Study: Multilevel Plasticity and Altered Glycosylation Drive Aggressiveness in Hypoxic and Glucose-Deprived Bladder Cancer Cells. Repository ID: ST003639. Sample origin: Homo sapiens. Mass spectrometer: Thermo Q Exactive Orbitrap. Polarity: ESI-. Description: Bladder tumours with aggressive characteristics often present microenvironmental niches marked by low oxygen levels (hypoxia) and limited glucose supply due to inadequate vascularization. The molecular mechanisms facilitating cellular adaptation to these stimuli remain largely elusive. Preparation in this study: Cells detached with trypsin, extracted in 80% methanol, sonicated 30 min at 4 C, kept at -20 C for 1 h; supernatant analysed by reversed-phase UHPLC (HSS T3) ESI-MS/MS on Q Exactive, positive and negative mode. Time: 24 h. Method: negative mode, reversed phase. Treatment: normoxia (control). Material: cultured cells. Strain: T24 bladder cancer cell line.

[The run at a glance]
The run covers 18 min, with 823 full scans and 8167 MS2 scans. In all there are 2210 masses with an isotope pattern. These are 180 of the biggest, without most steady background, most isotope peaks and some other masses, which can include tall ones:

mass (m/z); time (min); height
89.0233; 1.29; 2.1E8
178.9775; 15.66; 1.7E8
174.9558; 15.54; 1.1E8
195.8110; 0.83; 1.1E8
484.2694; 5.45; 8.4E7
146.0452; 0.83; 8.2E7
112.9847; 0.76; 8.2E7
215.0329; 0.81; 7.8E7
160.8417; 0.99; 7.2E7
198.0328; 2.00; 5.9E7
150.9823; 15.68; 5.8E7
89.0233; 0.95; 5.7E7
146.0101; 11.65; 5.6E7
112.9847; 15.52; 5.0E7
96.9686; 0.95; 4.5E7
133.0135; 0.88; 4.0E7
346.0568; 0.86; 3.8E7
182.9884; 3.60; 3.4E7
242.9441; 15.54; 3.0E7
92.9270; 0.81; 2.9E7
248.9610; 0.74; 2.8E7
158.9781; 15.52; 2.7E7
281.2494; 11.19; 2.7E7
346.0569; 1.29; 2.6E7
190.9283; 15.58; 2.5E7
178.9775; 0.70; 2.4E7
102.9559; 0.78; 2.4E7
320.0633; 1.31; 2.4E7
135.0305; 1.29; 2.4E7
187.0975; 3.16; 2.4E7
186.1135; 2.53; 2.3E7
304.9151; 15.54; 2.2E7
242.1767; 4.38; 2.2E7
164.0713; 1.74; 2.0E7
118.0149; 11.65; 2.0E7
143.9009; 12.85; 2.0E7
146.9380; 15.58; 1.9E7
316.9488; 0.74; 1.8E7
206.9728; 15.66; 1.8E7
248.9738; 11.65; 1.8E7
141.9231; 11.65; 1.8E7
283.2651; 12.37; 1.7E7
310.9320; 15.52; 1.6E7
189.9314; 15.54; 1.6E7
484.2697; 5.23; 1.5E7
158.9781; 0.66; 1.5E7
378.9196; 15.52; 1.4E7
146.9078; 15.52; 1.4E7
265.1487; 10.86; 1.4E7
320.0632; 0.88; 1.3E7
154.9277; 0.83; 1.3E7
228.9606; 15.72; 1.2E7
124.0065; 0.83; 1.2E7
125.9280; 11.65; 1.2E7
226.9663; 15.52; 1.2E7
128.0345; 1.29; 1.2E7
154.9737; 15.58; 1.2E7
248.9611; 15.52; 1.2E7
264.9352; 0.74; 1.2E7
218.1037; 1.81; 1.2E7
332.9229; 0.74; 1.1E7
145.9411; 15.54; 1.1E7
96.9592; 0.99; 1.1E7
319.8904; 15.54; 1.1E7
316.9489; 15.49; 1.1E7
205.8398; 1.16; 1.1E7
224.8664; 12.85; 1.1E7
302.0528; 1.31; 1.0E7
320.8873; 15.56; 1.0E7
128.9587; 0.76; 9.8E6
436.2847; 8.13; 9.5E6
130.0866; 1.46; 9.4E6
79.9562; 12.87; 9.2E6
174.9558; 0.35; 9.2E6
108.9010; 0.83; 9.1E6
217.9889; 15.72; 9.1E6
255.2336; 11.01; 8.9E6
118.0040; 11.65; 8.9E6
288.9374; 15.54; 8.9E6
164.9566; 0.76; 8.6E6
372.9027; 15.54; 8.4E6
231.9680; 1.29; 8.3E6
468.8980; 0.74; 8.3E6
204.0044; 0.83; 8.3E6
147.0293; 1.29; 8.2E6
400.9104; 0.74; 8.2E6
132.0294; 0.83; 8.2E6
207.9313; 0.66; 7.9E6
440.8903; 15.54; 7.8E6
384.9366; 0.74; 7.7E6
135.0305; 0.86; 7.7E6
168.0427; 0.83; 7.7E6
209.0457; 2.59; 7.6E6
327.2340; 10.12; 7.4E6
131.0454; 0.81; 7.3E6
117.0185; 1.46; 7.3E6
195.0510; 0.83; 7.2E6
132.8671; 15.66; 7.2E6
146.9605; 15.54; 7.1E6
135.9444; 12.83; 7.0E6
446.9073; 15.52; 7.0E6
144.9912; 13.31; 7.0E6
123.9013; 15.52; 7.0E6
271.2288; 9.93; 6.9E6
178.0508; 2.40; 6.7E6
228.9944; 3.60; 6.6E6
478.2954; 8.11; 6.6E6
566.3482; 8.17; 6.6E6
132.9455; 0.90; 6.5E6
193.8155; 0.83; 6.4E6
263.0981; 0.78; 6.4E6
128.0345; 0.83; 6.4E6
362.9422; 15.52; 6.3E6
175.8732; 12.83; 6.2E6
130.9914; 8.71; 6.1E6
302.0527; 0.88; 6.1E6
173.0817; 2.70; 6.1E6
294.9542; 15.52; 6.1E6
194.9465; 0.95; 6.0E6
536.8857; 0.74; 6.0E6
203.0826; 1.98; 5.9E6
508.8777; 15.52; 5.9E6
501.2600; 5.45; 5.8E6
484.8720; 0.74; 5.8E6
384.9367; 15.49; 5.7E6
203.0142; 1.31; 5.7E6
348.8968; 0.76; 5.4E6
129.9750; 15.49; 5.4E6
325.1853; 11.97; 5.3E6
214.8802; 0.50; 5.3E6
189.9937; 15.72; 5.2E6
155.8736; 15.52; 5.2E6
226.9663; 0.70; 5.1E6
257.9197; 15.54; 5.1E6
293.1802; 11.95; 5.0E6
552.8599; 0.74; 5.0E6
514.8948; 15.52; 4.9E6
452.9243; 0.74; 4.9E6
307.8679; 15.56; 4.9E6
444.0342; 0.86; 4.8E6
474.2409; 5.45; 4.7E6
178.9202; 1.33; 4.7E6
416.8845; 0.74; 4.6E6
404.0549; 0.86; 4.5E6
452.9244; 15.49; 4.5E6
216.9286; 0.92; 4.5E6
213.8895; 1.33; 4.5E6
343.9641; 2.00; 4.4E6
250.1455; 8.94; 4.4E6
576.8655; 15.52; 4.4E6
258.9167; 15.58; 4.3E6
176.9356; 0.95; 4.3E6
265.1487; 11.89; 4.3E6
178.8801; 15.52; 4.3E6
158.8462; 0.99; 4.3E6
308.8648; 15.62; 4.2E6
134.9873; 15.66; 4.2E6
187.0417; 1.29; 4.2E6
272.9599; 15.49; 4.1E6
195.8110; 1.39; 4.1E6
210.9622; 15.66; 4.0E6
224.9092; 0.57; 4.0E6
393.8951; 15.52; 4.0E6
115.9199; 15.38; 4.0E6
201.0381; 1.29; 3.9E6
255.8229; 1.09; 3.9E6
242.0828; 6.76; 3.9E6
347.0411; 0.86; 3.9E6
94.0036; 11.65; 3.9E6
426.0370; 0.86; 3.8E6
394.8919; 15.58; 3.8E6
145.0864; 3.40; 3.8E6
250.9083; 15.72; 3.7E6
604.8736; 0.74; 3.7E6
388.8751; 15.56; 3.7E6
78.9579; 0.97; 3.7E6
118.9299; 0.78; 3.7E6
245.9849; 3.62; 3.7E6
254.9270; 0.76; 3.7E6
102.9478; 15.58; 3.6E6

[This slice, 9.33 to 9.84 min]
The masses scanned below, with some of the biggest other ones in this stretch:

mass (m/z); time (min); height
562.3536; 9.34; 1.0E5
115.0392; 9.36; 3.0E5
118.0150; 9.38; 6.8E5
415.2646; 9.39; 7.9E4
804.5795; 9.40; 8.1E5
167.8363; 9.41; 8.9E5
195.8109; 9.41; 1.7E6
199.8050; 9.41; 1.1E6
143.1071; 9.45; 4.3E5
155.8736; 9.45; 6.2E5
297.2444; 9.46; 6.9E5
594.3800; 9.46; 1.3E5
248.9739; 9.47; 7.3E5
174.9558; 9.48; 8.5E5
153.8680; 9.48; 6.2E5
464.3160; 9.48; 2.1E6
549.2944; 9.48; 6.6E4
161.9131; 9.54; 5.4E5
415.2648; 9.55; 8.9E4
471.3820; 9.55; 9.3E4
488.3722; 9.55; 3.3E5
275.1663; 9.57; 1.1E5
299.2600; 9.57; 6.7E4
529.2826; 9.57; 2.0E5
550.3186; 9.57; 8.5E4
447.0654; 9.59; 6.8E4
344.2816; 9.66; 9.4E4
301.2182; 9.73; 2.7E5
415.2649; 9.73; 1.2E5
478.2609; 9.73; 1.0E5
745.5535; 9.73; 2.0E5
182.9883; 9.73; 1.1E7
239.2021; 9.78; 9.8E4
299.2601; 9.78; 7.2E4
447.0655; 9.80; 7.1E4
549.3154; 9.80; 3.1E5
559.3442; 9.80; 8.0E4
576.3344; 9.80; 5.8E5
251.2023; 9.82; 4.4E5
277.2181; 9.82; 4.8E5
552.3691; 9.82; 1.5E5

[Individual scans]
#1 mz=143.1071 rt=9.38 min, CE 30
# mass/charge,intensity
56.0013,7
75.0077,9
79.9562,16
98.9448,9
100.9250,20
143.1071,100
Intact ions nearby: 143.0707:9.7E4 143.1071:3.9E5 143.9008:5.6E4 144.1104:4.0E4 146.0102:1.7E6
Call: Likely inorganic or metal-containing ion. A better scan would help confirm this. Confidence 0.78.

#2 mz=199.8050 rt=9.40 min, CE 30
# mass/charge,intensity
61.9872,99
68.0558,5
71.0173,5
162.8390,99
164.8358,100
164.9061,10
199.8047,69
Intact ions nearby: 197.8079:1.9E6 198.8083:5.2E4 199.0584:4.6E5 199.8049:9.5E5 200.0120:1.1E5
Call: Likely inorganic or metal-containing ion. A better scan would help confirm this. Confidence 0.78.

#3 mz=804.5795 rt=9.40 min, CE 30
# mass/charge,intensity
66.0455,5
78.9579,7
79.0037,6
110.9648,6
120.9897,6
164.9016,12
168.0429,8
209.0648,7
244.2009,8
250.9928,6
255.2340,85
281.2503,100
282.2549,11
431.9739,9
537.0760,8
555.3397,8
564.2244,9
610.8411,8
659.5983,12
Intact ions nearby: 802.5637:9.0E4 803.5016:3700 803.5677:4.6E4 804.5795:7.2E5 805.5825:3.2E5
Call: The ion is C43H83NO10P-. A better scan would help confirm this.

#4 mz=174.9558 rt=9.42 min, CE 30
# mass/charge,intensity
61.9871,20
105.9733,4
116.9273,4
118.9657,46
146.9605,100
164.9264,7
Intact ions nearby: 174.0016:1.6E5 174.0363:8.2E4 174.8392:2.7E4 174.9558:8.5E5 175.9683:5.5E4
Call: Likely inorganic or metal-containing ion. Confidence 0.80.

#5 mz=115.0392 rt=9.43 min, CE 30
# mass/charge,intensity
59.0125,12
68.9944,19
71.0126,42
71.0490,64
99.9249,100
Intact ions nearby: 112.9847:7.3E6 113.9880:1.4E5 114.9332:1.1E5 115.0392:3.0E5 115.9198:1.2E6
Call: The ion is C5H7O3-.

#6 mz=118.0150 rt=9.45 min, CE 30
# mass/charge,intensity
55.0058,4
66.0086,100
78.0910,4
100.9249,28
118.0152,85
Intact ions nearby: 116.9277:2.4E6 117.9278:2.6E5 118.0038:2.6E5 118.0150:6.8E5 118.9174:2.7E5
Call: Best ion formula, uncertain: C3H4NO4-.

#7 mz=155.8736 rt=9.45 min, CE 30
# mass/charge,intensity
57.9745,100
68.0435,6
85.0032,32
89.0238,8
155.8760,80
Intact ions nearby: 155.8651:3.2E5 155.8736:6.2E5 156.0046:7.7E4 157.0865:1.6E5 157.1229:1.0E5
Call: Likely inorganic or metal-containing ion. Confidence 0.80.

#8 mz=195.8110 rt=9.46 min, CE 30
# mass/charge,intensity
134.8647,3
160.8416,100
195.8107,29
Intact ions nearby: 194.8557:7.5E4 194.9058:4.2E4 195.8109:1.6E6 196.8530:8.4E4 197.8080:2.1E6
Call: Likely inorganic or metal-containing ion. A better scan would help confirm this. Confidence 0.78.

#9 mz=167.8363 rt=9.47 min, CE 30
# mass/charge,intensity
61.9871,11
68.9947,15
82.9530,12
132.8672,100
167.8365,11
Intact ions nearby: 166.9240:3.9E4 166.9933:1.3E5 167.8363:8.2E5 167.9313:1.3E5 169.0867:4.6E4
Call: Likely inorganic or metal-containing ion. Confidence 0.80.

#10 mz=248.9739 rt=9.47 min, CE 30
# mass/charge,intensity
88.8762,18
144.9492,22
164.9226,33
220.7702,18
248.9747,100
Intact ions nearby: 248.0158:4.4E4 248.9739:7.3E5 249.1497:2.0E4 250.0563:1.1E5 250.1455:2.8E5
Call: Likely inorganic or metal-containing ion. Confidence 0.65.

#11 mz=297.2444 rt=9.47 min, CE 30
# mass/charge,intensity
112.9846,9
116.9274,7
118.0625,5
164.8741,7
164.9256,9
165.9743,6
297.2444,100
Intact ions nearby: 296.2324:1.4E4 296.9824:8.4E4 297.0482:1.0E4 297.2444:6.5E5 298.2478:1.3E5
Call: Best ion formula, uncertain: C18H33O3-.

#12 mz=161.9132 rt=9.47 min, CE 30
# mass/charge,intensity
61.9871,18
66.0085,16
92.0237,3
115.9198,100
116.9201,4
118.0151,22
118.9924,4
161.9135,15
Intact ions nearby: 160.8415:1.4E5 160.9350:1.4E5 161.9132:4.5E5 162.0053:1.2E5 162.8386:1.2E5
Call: Likely inorganic or metal-containing ion. Confidence 0.80.

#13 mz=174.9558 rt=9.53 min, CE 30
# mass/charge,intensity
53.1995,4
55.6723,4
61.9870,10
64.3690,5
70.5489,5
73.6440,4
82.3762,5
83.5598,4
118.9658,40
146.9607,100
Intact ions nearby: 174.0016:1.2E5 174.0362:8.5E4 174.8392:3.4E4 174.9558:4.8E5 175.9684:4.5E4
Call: Likely inorganic or metal-containing ion. Confidence 0.80.

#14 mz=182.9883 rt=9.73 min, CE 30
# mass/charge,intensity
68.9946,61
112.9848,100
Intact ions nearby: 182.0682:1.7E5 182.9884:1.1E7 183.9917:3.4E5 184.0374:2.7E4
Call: The ion is C3HF6O2-. Confidence 0.99. Likely class: Organooxygen compounds.
Peaks:
- 68.9946 = CF3-
- 112.9848 = C2F3O2- loss of CHF3

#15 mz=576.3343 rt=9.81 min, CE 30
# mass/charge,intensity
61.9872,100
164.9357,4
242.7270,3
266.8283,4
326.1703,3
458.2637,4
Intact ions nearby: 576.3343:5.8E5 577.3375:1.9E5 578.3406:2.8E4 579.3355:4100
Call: Candidate ion formulas, none certain: C28H51NO9P- 0.47.

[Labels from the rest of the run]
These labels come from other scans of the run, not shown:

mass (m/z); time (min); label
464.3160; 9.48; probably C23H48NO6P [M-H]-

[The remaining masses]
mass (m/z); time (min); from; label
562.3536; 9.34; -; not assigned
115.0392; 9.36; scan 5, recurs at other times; probably C5H7O3- (perhaps background, or a peak's tail)
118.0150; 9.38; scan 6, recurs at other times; tentatively C3H4NO4- (perhaps background, or a peak's tail)
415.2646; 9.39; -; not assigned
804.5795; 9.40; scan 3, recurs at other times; probably C43H83NO10P- (perhaps background, or a peak's tail)
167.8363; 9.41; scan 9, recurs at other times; probably an inorganic or metal-containing ion (perhaps background, or a peak's tail)
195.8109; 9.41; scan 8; probably an inorganic or metal-containing ion
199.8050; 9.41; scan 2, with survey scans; probably an isotope peak of 197.8080
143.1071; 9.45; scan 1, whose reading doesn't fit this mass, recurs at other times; not assigned (perhaps background, or a peak's tail)
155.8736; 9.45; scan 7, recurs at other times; probably an inorganic or metal-containing ion (perhaps background, or a peak's tail)
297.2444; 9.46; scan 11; tentatively C18H33O3-
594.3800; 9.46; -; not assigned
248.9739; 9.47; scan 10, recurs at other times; probably an inorganic or metal-containing ion (perhaps background, or a peak's tail)
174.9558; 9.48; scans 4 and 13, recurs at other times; probably an inorganic or metal-containing ion (perhaps background, or a peak's tail)
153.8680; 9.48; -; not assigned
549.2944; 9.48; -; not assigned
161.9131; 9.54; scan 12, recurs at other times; probably an inorganic or metal-containing ion (perhaps background, or a peak's tail)
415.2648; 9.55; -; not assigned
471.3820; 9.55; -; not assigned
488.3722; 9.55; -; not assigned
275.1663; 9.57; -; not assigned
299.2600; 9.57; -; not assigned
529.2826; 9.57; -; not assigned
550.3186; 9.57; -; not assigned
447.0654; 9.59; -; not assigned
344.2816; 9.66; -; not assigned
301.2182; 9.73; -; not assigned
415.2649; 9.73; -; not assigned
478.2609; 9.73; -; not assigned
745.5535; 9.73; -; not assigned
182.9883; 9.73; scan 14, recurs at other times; C3HF6O2- (perhaps background, or a peak's tail)
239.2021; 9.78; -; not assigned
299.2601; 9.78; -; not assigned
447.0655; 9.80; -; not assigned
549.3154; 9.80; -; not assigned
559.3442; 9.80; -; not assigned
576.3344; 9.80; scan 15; not assigned
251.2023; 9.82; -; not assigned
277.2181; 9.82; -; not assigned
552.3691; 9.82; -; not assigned